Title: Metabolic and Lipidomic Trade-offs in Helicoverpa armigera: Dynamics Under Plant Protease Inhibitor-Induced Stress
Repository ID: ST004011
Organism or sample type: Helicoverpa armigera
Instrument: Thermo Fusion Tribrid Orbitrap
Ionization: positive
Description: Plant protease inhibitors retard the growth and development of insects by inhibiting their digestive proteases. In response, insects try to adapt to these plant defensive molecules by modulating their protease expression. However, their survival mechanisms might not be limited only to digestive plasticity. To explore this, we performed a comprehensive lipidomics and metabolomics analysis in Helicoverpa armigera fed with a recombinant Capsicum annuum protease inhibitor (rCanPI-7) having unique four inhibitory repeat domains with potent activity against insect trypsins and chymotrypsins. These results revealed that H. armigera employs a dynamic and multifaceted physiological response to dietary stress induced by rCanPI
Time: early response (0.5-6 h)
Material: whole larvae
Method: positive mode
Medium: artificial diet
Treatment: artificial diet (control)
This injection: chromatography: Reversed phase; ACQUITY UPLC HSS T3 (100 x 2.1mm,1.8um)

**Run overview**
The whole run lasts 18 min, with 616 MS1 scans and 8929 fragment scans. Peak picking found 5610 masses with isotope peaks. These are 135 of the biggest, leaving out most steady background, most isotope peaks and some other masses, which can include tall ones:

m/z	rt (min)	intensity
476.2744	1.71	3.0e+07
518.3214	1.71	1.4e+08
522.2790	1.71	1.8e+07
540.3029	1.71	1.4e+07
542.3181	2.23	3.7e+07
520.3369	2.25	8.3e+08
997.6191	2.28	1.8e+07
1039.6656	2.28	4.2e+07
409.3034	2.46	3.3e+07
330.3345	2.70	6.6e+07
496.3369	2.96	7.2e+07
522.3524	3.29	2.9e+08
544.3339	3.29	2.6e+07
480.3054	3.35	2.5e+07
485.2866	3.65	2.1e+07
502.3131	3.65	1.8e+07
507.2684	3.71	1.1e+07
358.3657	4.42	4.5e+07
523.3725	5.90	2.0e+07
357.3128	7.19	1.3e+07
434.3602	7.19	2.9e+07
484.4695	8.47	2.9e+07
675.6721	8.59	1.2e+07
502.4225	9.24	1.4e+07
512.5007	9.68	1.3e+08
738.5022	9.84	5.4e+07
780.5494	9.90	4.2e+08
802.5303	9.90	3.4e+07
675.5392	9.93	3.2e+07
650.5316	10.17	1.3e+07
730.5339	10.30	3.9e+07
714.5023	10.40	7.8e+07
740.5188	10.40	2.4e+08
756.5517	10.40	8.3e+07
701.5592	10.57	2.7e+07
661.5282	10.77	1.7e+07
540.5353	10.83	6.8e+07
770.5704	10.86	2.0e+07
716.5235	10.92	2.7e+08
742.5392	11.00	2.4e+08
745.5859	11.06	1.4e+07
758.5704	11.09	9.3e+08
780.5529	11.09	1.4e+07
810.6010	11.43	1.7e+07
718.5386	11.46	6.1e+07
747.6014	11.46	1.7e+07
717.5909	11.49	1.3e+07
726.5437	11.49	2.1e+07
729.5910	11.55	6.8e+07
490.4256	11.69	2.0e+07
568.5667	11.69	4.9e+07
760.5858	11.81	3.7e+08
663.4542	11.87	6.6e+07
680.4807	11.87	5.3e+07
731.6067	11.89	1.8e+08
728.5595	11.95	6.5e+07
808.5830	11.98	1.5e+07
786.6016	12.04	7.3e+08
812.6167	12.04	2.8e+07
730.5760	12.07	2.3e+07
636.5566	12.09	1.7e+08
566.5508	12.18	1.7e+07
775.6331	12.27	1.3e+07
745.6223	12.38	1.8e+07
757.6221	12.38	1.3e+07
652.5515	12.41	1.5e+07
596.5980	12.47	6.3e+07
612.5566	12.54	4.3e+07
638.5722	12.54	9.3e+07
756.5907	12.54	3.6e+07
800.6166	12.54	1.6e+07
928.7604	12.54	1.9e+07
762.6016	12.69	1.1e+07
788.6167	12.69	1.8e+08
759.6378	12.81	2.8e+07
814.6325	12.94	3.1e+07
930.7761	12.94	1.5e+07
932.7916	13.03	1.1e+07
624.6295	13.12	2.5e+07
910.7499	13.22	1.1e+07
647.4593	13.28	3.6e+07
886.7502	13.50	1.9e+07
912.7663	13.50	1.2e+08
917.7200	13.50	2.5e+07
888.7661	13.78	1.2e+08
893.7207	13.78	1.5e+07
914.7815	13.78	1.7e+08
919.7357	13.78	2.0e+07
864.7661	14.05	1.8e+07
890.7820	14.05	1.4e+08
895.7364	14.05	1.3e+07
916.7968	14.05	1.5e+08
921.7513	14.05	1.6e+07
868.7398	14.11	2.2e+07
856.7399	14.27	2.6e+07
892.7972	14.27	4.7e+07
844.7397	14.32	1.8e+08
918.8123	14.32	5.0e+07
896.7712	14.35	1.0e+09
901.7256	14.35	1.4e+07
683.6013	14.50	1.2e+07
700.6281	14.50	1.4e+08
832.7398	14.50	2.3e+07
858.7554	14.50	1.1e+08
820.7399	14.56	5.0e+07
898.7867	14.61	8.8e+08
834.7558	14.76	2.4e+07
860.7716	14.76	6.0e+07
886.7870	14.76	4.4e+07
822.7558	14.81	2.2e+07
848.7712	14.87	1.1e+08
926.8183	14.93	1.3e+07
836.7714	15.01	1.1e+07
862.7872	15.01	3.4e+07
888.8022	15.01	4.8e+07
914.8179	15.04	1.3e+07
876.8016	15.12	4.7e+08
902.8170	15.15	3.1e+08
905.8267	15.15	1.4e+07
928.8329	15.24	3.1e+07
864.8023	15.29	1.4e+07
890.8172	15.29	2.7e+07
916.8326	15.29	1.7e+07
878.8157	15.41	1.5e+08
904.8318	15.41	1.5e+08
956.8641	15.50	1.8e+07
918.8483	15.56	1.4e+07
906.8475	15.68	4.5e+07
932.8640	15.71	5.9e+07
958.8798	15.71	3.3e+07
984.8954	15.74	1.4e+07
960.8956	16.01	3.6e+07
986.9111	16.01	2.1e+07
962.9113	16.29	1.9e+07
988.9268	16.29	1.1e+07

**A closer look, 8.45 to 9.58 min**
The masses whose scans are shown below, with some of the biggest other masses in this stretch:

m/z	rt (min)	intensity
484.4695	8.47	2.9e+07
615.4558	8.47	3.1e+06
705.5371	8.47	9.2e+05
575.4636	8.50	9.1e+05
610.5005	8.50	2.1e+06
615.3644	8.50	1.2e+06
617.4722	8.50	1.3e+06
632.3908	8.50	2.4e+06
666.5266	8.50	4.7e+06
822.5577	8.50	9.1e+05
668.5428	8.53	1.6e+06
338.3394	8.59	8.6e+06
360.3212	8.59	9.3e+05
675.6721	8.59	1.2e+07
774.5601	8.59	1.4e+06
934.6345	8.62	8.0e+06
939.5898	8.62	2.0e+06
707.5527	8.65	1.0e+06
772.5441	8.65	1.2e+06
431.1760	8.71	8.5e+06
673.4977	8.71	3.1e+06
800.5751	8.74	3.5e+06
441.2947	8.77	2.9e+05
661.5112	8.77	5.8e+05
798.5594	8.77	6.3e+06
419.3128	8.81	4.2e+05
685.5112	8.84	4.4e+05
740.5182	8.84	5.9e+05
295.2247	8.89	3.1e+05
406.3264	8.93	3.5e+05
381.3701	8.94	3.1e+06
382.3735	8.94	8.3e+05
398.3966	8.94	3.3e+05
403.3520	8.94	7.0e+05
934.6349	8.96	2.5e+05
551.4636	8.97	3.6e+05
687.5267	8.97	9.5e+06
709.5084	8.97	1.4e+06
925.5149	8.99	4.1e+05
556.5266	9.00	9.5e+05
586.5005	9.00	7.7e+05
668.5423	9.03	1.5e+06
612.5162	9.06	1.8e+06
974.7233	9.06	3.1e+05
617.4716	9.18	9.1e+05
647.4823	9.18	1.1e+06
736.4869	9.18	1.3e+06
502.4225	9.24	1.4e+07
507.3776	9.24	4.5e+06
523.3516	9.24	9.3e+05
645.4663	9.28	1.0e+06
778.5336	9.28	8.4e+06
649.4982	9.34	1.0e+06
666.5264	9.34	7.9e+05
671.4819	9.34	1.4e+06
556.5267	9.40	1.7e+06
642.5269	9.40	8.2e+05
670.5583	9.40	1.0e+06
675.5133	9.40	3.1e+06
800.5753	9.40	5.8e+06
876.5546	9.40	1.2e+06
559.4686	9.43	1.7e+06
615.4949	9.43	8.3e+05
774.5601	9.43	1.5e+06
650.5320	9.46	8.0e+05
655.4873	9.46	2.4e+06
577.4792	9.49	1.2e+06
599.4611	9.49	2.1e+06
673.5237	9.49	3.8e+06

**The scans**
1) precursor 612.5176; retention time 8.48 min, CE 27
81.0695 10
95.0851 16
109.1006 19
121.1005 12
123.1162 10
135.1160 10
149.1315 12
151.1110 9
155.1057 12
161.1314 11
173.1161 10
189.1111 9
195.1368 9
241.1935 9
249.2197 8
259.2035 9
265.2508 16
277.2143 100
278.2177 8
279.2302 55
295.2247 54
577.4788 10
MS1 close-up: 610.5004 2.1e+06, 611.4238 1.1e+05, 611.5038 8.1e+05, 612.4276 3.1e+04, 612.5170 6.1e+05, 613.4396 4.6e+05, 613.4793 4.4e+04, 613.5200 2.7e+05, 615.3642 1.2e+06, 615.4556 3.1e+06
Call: Ion C36H70NO6+, likely [M+NH4]+ of C36H66O6; structure open. Estimated probability 0.87.
Peak formulas, by exact mass:
- 81.0695 C6H9+
- 95.0851 C7H11+
- 109.1006 C8H13+
- 121.1005 C9H13+
- 123.1162 C9H15+
- 135.1160 C10H15+
- 149.1315 C11H17+
- 151.1110 C10H15O+
- 155.1057 C9H15O2+
- 161.1314 C12H17+
- 173.1161 C9H17O3+
- 189.1111 C9H17O4+
- 195.1368 C12H19O2+
- 241.1935 C18H25+
- 249.2197 C17H29O+
- 259.2035 C18H27O+
- 265.2508 C18H33O+
- 277.2143 C18H29O2+
- 279.2302 C18H31O2+
- 295.2247 C18H31O3+
- 577.4788 C36H65O5+

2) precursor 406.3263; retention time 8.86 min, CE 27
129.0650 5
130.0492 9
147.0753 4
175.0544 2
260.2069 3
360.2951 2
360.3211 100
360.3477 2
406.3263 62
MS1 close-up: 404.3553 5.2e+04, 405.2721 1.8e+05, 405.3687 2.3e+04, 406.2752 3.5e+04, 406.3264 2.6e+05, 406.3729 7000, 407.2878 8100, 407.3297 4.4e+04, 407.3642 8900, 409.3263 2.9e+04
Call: Ion formula probably C23H45NNaO3+. A better scan would help confirm this. Estimated probability 0.89.
Ranked candidates for C23H45NO3 [M+Na]+:
- Serinolamide A, CCCCCCCCCCCCCC=CCCC(=O)N(C)C(CO)COC, p=0.21
- none of these, p=0.79
Peak formulas, by exact mass:
- 130.0492 C5H8NO3+
- 360.3211 C22H43NNaO+
- 406.3263 C23H45NNaO3+ precursor

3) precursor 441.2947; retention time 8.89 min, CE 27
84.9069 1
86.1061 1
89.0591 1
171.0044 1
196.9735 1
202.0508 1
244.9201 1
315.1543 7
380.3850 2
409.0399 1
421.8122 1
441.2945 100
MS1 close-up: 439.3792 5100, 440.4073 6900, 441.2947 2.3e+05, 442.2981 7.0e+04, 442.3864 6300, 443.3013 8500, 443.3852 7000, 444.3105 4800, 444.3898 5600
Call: Ion formula probably C26H42NaO4+. Estimated probability 0.84. Likely class: Benzene and substituted derivatives. A better scan would help confirm this.
Ranked candidates for C26H42O4 [M+Na]+:
- Diisononyl phthalate, CC(C)CCCCCCOC(=O)c1ccccc1C(=O)OCCCCCCC(C)C, p=0.24
- Bis(3,5,5-trimethylhexyl) phthalate, CC(CCOC(=O)c1ccccc1C(=O)OCCC(C)CC(C)(C)C)CC(C)(C)C, p=0.05
- bis(2-ethylheptyl) benzene-1,2-dicarboxylate, CCCCCC(CC)COC(=O)c1ccccc1C(=O)OCC(CC)CCCCC, p=0.04
- none of these, p=0.67
Peak formulas, by exact mass:
- 315.1543 C17H24NaO4+
- 441.2945 C26H42NaO4+ precursor

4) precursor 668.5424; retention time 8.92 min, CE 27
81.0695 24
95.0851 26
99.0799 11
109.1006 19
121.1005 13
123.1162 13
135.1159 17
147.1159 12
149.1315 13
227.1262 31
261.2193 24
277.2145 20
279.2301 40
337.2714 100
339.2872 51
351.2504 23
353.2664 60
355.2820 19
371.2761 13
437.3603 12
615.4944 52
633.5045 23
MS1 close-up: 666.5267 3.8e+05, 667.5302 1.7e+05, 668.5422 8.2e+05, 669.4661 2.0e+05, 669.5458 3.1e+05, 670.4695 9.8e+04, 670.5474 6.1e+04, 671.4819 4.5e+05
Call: Ion formula probably C39H74NO7+.
Peak formulas, by exact mass:
- 81.0695 C6H9+
- 95.0851 C7H11+
- 99.0799 C6H11O+
- 109.1006 C8H13+
- 121.1005 C9H13+
- 123.1162 C9H15+
- 135.1159 C10H15+
- 147.1159 C11H15+
- 149.1315 C11H17+
- 227.1262 C12H19O4+
- 261.2193 C18H29O+
- 277.2145 C18H29O2+
- 279.2301 C18H31O2+
- 337.2714 C21H37O3+
- 339.2872 C21H39O3+
- 351.2504 C21H35O4+
- 353.2664 C21H37O4+
- 355.2820 C21H39O4+
- 371.2761 C21H39O5+
- 437.3603 C27H49O4+
- 615.4944 C39H67O5+
- 633.5045 C39H69O6+

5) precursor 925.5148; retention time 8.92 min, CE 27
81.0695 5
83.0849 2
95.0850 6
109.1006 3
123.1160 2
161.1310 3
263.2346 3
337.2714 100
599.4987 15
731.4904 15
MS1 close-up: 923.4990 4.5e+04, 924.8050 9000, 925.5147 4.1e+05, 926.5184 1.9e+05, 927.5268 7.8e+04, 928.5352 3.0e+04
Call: [M+H]+ of C45H82O15P2; probably DLCL 36:4, CCCCCC=CC=CCCCCCCCCC(=O)OCC(O)COP(=O)(O)OCC(O)COP(=O)(O)OCC(O)COC(=O)CCCCCCCCC=CC=CCCCCC or a near isomer. Estimated probability 0.72. Likely class: Glycerophospholipids.
Ranked candidates for C45H82O15P2 [M+H]+:
- DLCL 36:4, CCCCCC=CC=CCCCCCCCCC(=O)OCC(O)COP(=O)(O)OCC(O)COP(=O)(O)OCC(O)COC(=O)CCCCCCCCC=CC=CCCCCC, p=0.38
- none of these, p=0.62
Peak formulas, by exact mass:
- 81.0695 C6H9+
- 95.0850 C7H11+
- 337.2714 C21H37O3+
- 599.4987 C39H67O4+

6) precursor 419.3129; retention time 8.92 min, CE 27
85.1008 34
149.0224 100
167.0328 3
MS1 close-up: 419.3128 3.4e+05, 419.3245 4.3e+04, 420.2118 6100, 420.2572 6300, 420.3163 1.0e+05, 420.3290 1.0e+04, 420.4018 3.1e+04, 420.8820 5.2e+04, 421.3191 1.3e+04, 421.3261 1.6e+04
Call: Tentatively Diisononyl phthalate, CC(C)CCCCCCOC(=O)c1ccccc1C(=O)OCCCCCCC(C)C or a related isomer (C26H42O4, [M+H]+). Estimated probability 0.52. Likely class: Benzene and substituted derivatives.
Peak formulas, by exact mass:
- 85.1008 C6H13+
- 149.0224 C8H5O3+

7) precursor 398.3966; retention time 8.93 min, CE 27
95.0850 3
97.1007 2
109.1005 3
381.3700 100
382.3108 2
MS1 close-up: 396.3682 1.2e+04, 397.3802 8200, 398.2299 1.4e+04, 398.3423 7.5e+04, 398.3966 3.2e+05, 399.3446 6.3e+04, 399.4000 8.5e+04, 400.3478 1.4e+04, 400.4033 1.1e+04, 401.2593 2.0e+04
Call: The ion is C25H52NO2+. Estimated probability 1.00.
Ranked candidates for C25H48O2 [M+NH4]+:
- CCC(=O)CCCCCCCCCCCCCCCCCCCCC(C)=O (in silico), p=0.07
- 4,6-Pentacosanedione, CCCCCCCCCCCCCCCCCCCC(=O)CC(=O)CCC, p=0.06
- 6,8-Pentacosanedione, CCCCCCCCCCCCCCCCCC(=O)CC(=O)CCCCC, p=0.05
- none of these, p=0.82
Peak formulas, by exact mass:
- 381.3700 C25H49O2+

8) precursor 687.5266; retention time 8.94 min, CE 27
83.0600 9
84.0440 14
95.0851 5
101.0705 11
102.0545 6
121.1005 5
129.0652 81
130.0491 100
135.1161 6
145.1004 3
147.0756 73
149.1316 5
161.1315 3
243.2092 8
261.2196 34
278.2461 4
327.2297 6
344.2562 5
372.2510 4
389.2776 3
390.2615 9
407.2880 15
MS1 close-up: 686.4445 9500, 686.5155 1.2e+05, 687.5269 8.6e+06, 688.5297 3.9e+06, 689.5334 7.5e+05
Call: Tentatively CCCCCC=CCC=CCCCCCCCC(=O)OC(C)CCCC=CCC=CCCCCCCCC(=O)NC(CCC(N)=O)C(=O)O or a related isomer (C41H70N2O6, [M+H]+). Estimated probability 0.52.
Ranked candidates for C41H70N2O6 [M+H]+:
- CCCCCC=CCC=CCCCCCCCC(=O)OC(C)CCCC=CCC=CCCCCCCCC(=O)NC(CCC(N)=O)C(=O)O, p=0.29
- CCCCCC=CCC=CCCCCCCCC(=O)OC(C=CCC=CCCCCC)CCCCCCC(=O)NC(CCC(N)=O)C(=O)O (in silico), p=0.04
- none of these, p=0.67
Peak formulas, by exact mass:
- 83.0600 C4H7N2+
- 84.0440 C4H6NO+
- 95.0851 C7H11+
- 101.0705 C4H9N2O+
- 102.0545 C4H8NO2+
- 121.1005 C9H13+
- 129.0652 C5H9N2O2+
- 130.0491 C5H8NO3+
- 135.1161 C10H15+
- 147.0756 C5H11N2O3+
- 149.1316 C11H17+
- 243.2092 C18H27+
- 261.2196 C18H29O+
- 278.2461 C18H32NO+
- 327.2297 C22H31O2+
- 344.2562 C22H34NO2+
- 390.2615 C23H36NO4+
- 407.2880 C23H39N2O4+

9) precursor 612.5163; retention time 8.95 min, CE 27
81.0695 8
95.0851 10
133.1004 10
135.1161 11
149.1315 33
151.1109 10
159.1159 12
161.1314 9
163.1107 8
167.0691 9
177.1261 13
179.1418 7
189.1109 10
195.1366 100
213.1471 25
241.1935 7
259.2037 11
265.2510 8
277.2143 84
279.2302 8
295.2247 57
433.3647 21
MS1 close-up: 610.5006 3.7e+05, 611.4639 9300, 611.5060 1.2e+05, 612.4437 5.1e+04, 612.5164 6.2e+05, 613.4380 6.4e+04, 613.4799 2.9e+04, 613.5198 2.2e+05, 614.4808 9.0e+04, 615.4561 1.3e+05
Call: Ion C36H70NO6+, likely [M+NH4]+ of C36H66O6; structure open. Estimated probability 0.73.
Peak formulas, by exact mass:
- 81.0695 C6H9+
- 95.0851 C7H11+
- 133.1004 C10H13+
- 135.1161 C10H15+
- 149.1315 C11H17+
- 151.1109 C10H15O+
- 159.1159 C12H15+
- 161.1314 C12H17+
- 163.1107 C11H15O+
- 167.0691 C9H11O3+
- 177.1261 C12H17O+
- 179.1418 C12H19O+
- 189.1109 C9H17O4+
- 195.1366 C12H19O2+
- 213.1471 C12H21O3+
- 241.1935 C18H25+
- 259.2037 C18H27O+
- 265.2510 C18H33O+
- 277.2143 C18H29O2+
- 279.2302 C18H31O2+
- 295.2247 C18H31O3+

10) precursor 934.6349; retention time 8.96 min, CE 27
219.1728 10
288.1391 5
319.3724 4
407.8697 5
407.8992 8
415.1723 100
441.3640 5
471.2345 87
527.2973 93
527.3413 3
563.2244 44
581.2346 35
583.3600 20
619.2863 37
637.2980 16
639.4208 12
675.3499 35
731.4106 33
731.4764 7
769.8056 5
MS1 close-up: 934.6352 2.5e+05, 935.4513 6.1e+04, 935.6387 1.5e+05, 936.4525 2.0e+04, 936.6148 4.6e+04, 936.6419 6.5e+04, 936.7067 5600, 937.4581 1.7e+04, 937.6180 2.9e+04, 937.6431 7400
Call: [M+NH4]+ of C56H84O10; best candidate, uncertain: CC(C)(C)c1cc(CCC(=O)OCC(CO)(COC(=O)CCc2cc(C(C)(C)C)c(O)c(C(C)(C)C)c2)COC(=O)CCc2cc(C(C)(C)C)c(O)c(C(C)(C)C)c2)cc(C(C)(C)C)c1O. Estimated probability 0.69.
Ranked candidates for C56H84O10 [M+NH4]+:
- CC(C)(C)c1cc(CCC(=O)OCC(CO)(COC(=O)CCc2cc(C(C)(C)C)c(O)c(C(C)(C)C)c2)COC(=O)CCc2cc(C(C)(C)C)c(O)c(C(C)(C)C)c2)cc(C(C)(C)C)c1O, p=0.69
- none of these, p=0.31
Peak formulas, by exact mass:
- 219.1728 C15H23O+
- 288.1391 C20H18NO+
- 415.1723 C23H27O7+
- 471.2345 C27H35O7+
- 527.2973 C31H43O7+
- 581.2346 C32H37O10+
- 583.3600 C35H51O7+
- 637.2980 C36H45O10+
- 639.4208 C39H59O7+

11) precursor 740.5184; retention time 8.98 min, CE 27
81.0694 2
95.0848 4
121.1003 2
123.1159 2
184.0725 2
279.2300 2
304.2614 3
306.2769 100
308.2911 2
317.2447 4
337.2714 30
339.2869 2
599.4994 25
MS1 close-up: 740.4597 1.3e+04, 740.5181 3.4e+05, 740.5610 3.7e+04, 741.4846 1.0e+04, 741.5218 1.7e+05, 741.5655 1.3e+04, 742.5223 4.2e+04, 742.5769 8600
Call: Tentatively LNAPE 18:2/N-18:2, CCCCCC=CCC=CCCCCCCCC(=O)NCCOP(=O)(O)OCC(O)COC(=O)CCCCCCCC=CCC=CCCCCC or a related isomer (C41H74NO8P, [M+H]+). Estimated probability 0.62. Likely class: Glycerophospholipids.
Peak formulas, by exact mass:
- 306.2769 C20H36NO+
- 317.2447 C21H33O2+
- 337.2714 C21H37O3+
- 599.4994 C39H67O4+

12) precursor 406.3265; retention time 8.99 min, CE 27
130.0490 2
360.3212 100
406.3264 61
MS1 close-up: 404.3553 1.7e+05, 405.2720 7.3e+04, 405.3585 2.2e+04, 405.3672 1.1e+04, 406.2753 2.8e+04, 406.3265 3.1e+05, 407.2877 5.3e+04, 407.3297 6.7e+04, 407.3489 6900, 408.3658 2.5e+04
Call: The ion is C23H45NNaO3+. A better scan would help confirm this. Estimated probability 0.90.
Ranked candidates for C23H45NO3 [M+Na]+:
- Serinolamide A, CCCCCCCCCCCCCC=CCCC(=O)N(C)C(CO)COC, p=0.21
- none of these, p=0.79
Peak formulas, by exact mass:
- 360.3212 C22H43NNaO+
- 406.3264 C23H45NNaO3+ precursor

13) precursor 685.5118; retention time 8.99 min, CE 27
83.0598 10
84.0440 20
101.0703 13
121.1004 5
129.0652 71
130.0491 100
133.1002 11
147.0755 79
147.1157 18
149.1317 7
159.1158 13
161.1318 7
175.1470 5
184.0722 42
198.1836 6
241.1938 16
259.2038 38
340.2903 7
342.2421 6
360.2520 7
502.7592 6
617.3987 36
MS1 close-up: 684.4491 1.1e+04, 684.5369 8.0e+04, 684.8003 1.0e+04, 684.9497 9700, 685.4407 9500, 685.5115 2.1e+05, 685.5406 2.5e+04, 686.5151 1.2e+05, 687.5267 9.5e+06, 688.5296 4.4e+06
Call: Small ions: 161.1318 C12H17+, 159.1158 C12H15+, 149.1317 C11H17+, 130.0491 C5H8NO3+, 121.1004 C9H13+, 101.0703 C4H9N2O+, 84.0440 C4H6NO+, 83.0598 C4H7N2+. Often a marker: 84.0440 (glutamate or glutamine fragment); isomers are possible. No confident formula. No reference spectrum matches.

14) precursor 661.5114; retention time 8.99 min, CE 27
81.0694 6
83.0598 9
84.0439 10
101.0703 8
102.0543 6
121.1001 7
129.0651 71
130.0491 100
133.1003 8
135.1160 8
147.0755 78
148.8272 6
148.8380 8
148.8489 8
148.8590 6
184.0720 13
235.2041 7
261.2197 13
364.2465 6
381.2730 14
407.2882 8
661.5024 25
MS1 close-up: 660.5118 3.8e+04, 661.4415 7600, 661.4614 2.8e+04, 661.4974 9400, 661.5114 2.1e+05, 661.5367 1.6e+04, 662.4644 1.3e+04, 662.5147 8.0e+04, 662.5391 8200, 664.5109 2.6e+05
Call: Ion C39H69N2O6+, likely [M+H]+ of C39H68N2O6; structure open. Estimated probability 0.87.
Ranked candidates for C39H68N2O6 [M+H]+:
- CCCCCC=CCC=CCCCCCCCC(=O)OC(C=CCCCCCC)CCCCCCC(=O)NC(CCC(N)=O)C(=O)O (in silico), p=0.09
- CCCCCC=CCC=CC(CCCCCCC(=O)NC(CCC(N)=O)C(=O)O)OC(=O)CCCCCCCC=CCCCCCC (in silico), p=0.06
- none of these, p=0.85
Peak formulas, by exact mass:
- 81.0694 C6H9+
- 83.0598 C4H7N2+
- 84.0439 C4H6NO+
- 101.0703 C4H9N2O+
- 102.0543 C4H8NO2+
- 121.1001 C9H13+
- 129.0651 C5H9N2O2+
- 130.0491 C5H8NO3+
- 133.1003 C10H13+
- 135.1160 C10H15+
- 147.0755 C5H11N2O3+
- 235.2041 C16H27O+
- 261.2197 C18H29O+
- 364.2465 C21H34NO4+
- 381.2730 C21H37N2O4+
- 407.2882 C23H39N2O4+

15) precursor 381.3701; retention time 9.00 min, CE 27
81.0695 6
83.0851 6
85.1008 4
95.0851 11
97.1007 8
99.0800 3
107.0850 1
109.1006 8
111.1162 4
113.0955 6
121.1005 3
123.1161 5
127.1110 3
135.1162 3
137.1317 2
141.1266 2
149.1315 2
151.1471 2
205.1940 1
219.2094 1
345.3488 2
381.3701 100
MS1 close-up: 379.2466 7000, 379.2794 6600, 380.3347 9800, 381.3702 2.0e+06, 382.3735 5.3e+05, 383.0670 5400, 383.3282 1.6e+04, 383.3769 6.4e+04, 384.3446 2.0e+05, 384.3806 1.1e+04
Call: Comes out with scan 7, and together they fit one molecule, C25H48O2, as [M+NH4]+ there and [M+H]+ here. So this ion is probably C25H49O2+.
Peak formulas, by exact mass:
- 81.0695 C6H9+
- 83.0851 C6H11+
- 85.1008 C6H13+
- 95.0851 C7H11+
- 97.1007 C7H13+
- 99.0800 C6H11O+
- 107.0850 C8H11+
- 109.1006 C8H13+
- 111.1162 C8H15+
- 113.0955 C7H13O+
- 121.1005 C9H13+
- 123.1161 C9H15+
- 127.1110 C8H15O+
- 135.1162 C10H15+
- 137.1317 C10H17+
- 141.1266 C9H17O+
- 149.1315 C11H17+
- 151.1471 C11H19+
- 205.1940 C15H25+
- 345.3488 C25H45+
- 381.3701 C25H49O2+ precursor

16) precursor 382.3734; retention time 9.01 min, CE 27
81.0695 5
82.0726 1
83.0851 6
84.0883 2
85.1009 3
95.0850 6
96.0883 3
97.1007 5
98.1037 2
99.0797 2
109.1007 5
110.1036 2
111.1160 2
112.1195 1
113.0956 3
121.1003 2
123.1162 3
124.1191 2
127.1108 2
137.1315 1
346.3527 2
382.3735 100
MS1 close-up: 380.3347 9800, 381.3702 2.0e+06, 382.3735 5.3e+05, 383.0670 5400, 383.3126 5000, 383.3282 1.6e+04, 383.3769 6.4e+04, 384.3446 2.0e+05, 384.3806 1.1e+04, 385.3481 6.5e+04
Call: Ion C25H49O2+, likely [M+H]+ of C25H48O2; structure open. The selected precursor is its M+1 isotope peak. Estimated probability 0.77.

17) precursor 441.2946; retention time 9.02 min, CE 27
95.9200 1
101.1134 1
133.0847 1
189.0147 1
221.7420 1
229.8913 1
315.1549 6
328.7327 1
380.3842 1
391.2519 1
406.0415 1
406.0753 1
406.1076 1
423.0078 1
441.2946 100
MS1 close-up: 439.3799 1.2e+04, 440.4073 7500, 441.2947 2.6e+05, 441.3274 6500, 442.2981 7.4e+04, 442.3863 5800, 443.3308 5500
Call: Elutes with scan 6, and the two masses fit one molecule, C26H42O4, as [M+H]+ there and [M+Na]+ here. That would make the ion C26H42NaO4+.

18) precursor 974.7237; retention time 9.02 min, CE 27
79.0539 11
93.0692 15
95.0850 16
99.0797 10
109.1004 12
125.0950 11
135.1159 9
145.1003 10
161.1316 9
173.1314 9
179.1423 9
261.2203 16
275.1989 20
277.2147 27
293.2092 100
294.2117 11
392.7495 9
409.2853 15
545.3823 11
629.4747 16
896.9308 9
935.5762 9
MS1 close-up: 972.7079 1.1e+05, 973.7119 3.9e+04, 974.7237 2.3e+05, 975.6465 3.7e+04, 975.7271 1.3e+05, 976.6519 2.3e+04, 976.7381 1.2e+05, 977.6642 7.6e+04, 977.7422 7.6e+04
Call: Small ions: 161.1316 C12H17+, 145.1003 C11H13+, 135.1159 C10H15+, 109.1004 C8H13+, 95.0850 C7H11+, 93.0692 C7H9+, 79.0539 C6H7+. No confident formula. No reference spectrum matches.

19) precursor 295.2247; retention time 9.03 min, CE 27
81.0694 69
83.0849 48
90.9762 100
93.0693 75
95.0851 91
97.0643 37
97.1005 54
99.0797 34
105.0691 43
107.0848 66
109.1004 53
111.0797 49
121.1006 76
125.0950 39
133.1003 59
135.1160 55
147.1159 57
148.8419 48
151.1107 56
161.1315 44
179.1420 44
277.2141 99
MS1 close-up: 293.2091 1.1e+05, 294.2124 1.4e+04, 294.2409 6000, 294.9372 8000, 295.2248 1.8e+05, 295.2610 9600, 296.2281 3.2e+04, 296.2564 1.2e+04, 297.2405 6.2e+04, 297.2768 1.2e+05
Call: Ion formula probably C18H31O3+. May be an in-source fragment. Estimated probability 0.84.
Peak formulas, by exact mass:
- 81.0694 C6H9+
- 83.0849 C6H11+
- 93.0693 C7H9+
- 95.0851 C7H11+
- 97.0643 C6H9O+
- 97.1005 C7H13+
- 99.0797 C6H11O+
- 105.0691 C8H9+
- 107.0848 C8H11+
- 109.1004 C8H13+
- 111.0797 C7H11O+
- 121.1006 C9H13+
- 125.0950 C8H13O+
- 133.1003 C10H13+
- 135.1160 C10H15+
- 147.1159 C11H15+
- 151.1107 C10H15O+
- 161.1315 C12H17+
- 179.1420 C12H19O+
- 277.2141 C18H29O2+

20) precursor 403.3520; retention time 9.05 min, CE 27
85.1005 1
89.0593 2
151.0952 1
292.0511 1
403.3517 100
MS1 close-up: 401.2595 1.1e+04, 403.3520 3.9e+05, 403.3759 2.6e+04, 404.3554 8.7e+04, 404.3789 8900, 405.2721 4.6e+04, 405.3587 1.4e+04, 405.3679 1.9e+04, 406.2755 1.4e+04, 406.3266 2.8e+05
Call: Appears at about the same time as scan 15, and together they fit one molecule, C25H48O2, as [M+H]+ there and [M+Na]+ here. So this ion is probably C25H48NaO2+.
Peak formulas, by exact mass:
- 85.1005 C6H13+
- 403.3517 C25H48NaO2+ precursor

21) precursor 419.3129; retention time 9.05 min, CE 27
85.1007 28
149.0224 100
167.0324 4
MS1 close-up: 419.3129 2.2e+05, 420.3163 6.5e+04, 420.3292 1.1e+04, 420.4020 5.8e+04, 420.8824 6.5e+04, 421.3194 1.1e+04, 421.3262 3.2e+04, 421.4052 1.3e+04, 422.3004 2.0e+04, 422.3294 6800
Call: Tentatively Diisononyl phthalate, CC(C)CCCCCCOC(=O)c1ccccc1C(=O)OCCCCCCC(C)C or a related isomer (C26H42O4, [M+H]+). Estimated probability 0.63. Likely class: Benzene and substituted derivatives.
Peak formulas, by exact mass:
- 85.1007 C6H13+
- 149.0224 C8H5O3+

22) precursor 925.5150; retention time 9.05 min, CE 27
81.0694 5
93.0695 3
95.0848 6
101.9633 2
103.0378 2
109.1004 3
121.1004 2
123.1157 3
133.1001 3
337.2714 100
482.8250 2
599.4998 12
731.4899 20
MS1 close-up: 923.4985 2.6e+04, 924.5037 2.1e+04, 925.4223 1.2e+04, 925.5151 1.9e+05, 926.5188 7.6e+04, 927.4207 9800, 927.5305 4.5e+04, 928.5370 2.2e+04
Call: [M+H]+ of C45H82O15P2; probably DLCL 36:4, CCCCCC=CC=CCCCCCCCCC(=O)OCC(O)COP(=O)(O)OCC(O)COP(=O)(O)OCC(O)COC(=O)CCCCCCCCC=CC=CCCCCC or a near isomer. Estimated probability 0.71. Likely class: Glycerophospholipids.
Ranked candidates for C45H82O15P2 [M+H]+:
- DLCL 36:4, CCCCCC=CC=CCCCCCCCCC(=O)OCC(O)COP(=O)(O)OCC(O)COP(=O)(O)OCC(O)COC(=O)CCCCCCCCC=CC=CCCCCC, p=0.38
- none of these, p=0.62
Peak formulas, by exact mass:
- 81.0694 C6H9+
- 95.0848 C7H11+
- 337.2714 C21H37O3+

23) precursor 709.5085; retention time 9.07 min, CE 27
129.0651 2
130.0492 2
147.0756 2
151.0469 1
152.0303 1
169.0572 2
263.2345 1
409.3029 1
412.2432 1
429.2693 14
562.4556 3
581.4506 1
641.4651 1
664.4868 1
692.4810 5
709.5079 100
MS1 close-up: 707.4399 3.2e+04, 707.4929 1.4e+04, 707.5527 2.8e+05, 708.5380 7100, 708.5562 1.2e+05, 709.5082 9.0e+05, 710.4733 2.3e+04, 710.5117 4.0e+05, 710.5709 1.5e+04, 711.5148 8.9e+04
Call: Comes out with scan 8, and together they fit one molecule, C41H70N2O6, as [M+H]+ there and [M+Na]+ here. That would make the ion C41H70N2NaO6+.
Ranked candidates for C41H70N2O6 [M+Na]+:
- CCCCCC=CCC=CCCCCCCCC(=O)OC(C)CCCC=CCC=CCCCCCCCC(=O)NC(CCC(N)=O)C(=O)O, p=0.35
- none of these, p=0.65
Peak formulas, by exact mass:
- 129.0651 C5H9N2O2+
- 130.0492 C5H8NO3+
- 147.0756 C5H11N2O3+
- 151.0469 C5H8N2NaO2+
- 152.0303 C5H7NNaO3+
- 169.0572 C5H10N2NaO3+
- 664.4868 C40H67NNaO5+
- 692.4810 C41H67NNaO6+
- 709.5079 C41H70N2NaO6+ precursor

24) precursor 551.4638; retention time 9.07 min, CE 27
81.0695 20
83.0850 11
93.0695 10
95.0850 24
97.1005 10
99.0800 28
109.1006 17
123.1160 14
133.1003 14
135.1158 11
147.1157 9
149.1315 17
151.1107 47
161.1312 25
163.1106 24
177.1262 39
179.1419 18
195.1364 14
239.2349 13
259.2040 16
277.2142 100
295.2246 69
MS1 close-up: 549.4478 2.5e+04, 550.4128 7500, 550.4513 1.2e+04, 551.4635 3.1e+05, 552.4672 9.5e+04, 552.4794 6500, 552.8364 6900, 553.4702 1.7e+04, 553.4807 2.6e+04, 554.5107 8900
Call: Ion formula probably C34H63O5+. Estimated probability 0.71.
Peak formulas, by exact mass:
- 81.0695 C6H9+
- 83.0850 C6H11+
- 93.0695 C7H9+
- 95.0850 C7H11+
- 97.1005 C7H13+
- 99.0800 C6H11O+
- 109.1006 C8H13+
- 123.1160 C9H15+
- 133.1003 C10H13+
- 135.1158 C10H15+
- 147.1157 C11H15+
- 149.1315 C11H17+
- 151.1107 C10H15O+
- 161.1312 C12H17+
- 163.1106 C11H15O+
- 177.1262 C12H17O+
- 179.1419 C12H19O+
- 195.1364 C12H19O2+
- 239.2349 C16H31O+
- 259.2040 C18H27O+
- 277.2142 C18H29O2+
- 295.2246 C18H31O3+

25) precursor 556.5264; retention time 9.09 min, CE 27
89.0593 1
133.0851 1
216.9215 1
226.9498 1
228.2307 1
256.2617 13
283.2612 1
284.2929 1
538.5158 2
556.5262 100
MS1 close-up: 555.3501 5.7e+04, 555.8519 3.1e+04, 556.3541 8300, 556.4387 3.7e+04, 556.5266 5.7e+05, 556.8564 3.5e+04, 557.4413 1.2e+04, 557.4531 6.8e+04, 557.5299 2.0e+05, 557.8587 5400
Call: Likely the lipid Cer 34:0;O3 (C34H69NO4, [M+H]+). Estimated probability 0.73.
Peak formulas, by exact mass:
- 228.2307 C14H30NO+
- 256.2617 C16H34NO+
- 283.2612 C18H35O2+
- 284.2929 C18H38NO+
- 538.5158 C34H68NO3+
- 556.5262 C34H70NO4+ precursor

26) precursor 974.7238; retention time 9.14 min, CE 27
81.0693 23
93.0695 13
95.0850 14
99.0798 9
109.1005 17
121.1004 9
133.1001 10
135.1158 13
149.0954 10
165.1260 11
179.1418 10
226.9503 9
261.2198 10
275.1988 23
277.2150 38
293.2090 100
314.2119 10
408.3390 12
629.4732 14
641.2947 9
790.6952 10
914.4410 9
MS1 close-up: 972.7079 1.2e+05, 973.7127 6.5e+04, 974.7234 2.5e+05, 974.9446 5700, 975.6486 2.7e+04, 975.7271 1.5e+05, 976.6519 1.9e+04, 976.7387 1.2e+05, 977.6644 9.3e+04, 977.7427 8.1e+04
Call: Small ions: 121.1004 C9H13+, 109.1005 C8H13+, 95.0850 C7H11+, 93.0695 C7H9+, 81.0693 C6H9+. No confident formula. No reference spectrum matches.

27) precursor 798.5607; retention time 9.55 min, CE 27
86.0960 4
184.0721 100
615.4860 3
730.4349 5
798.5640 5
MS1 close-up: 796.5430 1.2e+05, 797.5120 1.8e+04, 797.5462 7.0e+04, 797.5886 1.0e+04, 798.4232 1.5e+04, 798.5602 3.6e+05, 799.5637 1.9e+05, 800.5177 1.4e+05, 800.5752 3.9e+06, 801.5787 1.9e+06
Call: [M+H]+ of PC 36:4;O, C44H80NO9P. Estimated probability 0.98.
Peak formulas, by exact mass:
- 184.0721 C5H15NO4P+
- 798.5640 C44H81NO9P+ precursor

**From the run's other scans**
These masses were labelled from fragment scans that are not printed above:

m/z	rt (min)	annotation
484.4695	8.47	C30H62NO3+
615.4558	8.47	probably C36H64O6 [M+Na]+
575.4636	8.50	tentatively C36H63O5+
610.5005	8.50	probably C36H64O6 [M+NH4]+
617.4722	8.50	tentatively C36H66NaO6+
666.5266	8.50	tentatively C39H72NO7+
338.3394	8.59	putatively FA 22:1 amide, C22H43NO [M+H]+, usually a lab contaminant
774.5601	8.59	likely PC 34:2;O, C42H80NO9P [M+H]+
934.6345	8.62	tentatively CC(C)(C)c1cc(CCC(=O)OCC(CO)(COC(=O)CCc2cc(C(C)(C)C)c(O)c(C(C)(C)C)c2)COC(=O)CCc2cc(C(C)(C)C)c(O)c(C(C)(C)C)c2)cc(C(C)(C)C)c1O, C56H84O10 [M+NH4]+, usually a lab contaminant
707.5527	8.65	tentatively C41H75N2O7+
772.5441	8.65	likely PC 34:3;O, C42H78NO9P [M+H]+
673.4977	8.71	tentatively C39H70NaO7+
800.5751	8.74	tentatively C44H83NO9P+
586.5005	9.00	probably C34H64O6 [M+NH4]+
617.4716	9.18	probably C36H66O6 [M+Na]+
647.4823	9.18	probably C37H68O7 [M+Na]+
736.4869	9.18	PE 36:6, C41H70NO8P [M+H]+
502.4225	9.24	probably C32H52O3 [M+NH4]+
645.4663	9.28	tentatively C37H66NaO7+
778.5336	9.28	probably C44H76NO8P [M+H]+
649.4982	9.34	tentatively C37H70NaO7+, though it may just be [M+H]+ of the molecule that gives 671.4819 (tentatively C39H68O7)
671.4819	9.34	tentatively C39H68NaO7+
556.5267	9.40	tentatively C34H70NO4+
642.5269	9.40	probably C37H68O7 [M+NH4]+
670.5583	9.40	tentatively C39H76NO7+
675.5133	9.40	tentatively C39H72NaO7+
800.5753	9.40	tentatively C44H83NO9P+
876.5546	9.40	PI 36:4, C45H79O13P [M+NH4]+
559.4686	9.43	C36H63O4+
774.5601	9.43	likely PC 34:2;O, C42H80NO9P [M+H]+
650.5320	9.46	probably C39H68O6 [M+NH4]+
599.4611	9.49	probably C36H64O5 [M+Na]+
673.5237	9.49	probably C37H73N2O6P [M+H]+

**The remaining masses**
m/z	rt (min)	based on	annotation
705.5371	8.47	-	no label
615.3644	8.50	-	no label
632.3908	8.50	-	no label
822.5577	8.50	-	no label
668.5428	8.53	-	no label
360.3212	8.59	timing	probably [M+Na]+ of the molecule that gives 338.3394 (putatively FA 22:1 amide), usually a lab contaminant
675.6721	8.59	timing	probably [2M+H]+ of the molecule that gives 338.3394 (putatively FA 22:1 amide), usually a lab contaminant
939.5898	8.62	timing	probably [M+Na]+ of the molecule that gives 934.6345 (C56H84O10), usually a lab contaminant
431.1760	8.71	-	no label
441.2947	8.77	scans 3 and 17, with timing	probably [M+Na]+ of the molecule that gives 419.3128 (tentatively Diisononyl phthalate or an isomer), usually a lab contaminant
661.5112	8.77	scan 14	probably C39H68N2O6 [M+H]+
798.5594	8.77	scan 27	PC 36:4;O, C44H80NO9P [M+H]+
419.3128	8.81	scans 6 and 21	tentatively Diisononyl phthalate or an isomer, C26H42O4 [M+H]+, usually a lab contaminant
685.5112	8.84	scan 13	no label
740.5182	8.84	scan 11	tentatively LNAPE 18:2/N-18:2 or an isomer, C41H74NO8P [M+H]+
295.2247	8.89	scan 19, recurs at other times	tentatively C18H31O3+ (perhaps background, or a peak's tail)
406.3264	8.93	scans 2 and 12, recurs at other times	tentatively C23H45NNaO3+ (perhaps background, or a peak's tail)
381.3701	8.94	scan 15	probably C25H48O2 [M+H]+
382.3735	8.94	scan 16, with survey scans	probably an isotope peak of 381.3701
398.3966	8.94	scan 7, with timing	probably [M+NH4]+ of the molecule that gives 381.3701 (C25H48O2)
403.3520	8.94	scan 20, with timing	probably [M+Na]+ of the molecule that gives 381.3701 (C25H48O2)
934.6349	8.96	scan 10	tentatively CC(C)(C)c1cc(CCC(=O)OCC(CO)(COC(=O)CCc2cc(C(C)(C)C)c(O)c(C(C)(C)C)c2)COC(=O)CCc2cc(C(C)(C)C)c(O)c(C(C)(C)C)c2)cc(C(C)(C)C)c1O, C56H84O10 [M+NH4]+, usually a lab contaminant
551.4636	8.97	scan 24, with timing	probably [M+H-H2O]+ of the molecule that gives 586.5005 (C34H64O6)
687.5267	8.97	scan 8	tentatively CCCCCC=CCC=CCCCCCCCC(=O)OC(C)CCCC=CCC=CCCCCCCCC(=O)NC(CCC(N)=O)C(=O)O or an isomer, C41H70N2O6 [M+H]+
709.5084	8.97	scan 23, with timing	probably [M+Na]+ of the molecule that gives 687.5267 (C41H70N2O6)
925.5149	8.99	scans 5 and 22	likely DLCL 36:4 or an isomer, C45H82O15P2 [M+H]+
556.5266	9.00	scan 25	likely Cer 34:0;O3, C34H69NO4 [M+H]+
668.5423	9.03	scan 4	tentatively C39H74NO7+
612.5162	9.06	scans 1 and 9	probably C36H66O6 [M+NH4]+
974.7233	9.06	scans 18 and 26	no label
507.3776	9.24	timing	probably [M+Na]+ of the molecule that gives 502.4225 (C32H52O3)
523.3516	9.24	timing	probably [M+K]+ of the molecule that gives 502.4225 (C32H52O3)
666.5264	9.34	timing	probably [M+NH4]+ of the molecule that gives 671.4819 (tentatively C39H68O7)
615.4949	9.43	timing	probably [M+H-H2O]+ of the molecule that gives 650.5320 (C39H68O6)
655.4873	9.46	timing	probably [M+Na]+ of the molecule that gives 650.5320 (C39H68O6)
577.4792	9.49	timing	probably [M+H]+ of the molecule that gives 599.4611 (C36H64O5)

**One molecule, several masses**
- At 8.59 min, 3 masses probably come from one molecule, putatively FA 22:1 amide (C22H43NO), usually a lab contaminant: 338.3394 [M+H]+, 360.3212 [M+Na]+ and 675.6721 [2M+H]+.
- At 8.62 min, 2 masses probably come from one molecule, tentatively CC(C)(C)c1cc(CCC(=O)OCC(CO)(COC(=O)CCc2cc(C(C)(C)C)c(O)c(C(C)(C)C)c2)COC(=O)CCc2cc(C(C)(C)C)c(O)c(C(C)(C)C)c2)cc(C(C)(C)C)c1O (C56H84O10), usually a lab contaminant: 934.6345 [M+NH4]+ and 939.5898 [M+Na]+.
- At 8.81 min, 2 masses probably come from one molecule, tentatively Diisononyl phthalate or an isomer (C26H42O4), usually a lab contaminant: 419.3128 [M+H]+ and 441.2947 [M+Na]+.
- At 8.94 min, 3 masses probably come from one molecule, C25H48O2: 381.3701 [M+H]+, 403.3520 [M+Na]+ and 398.3966 [M+NH4]+.
- At 8.97 min, 2 masses probably come from one molecule, tentatively CCCCCC=CCC=CCCCCCCCC(=O)OC(C)CCCC=CCC=CCCCCCCCC(=O)NC(CCC(N)=O)C(=O)O or an isomer (C41H70N2O6): 687.5267 [M+H]+ and 709.5084 [M+Na]+.
- At 9.00 min, 2 masses probably come from one molecule, C34H64O6: 586.5005 [M+NH4]+ and 551.4636 [M+H-H2O]+.
- At 9.24 min, 3 masses probably come from one molecule, C32H52O3: 502.4225 [M+NH4]+, 507.3776 [M+Na]+ and 523.3516 [M+K]+.
- At 9.34 min, 2 masses probably come from one molecule, C39H68O7: 671.4819 [M+Na]+ and 666.5264 [M+NH4]+.
- At 9.46 min, 3 masses probably come from one molecule, C39H68O6: 650.5320 [M+NH4]+, 655.4873 [M+Na]+ and 615.4949 [M+H-H2O]+.
- At 9.49 min, 2 masses probably come from one molecule, C36H64O5: 599.4611 [M+Na]+ and 577.4792 [M+H]+.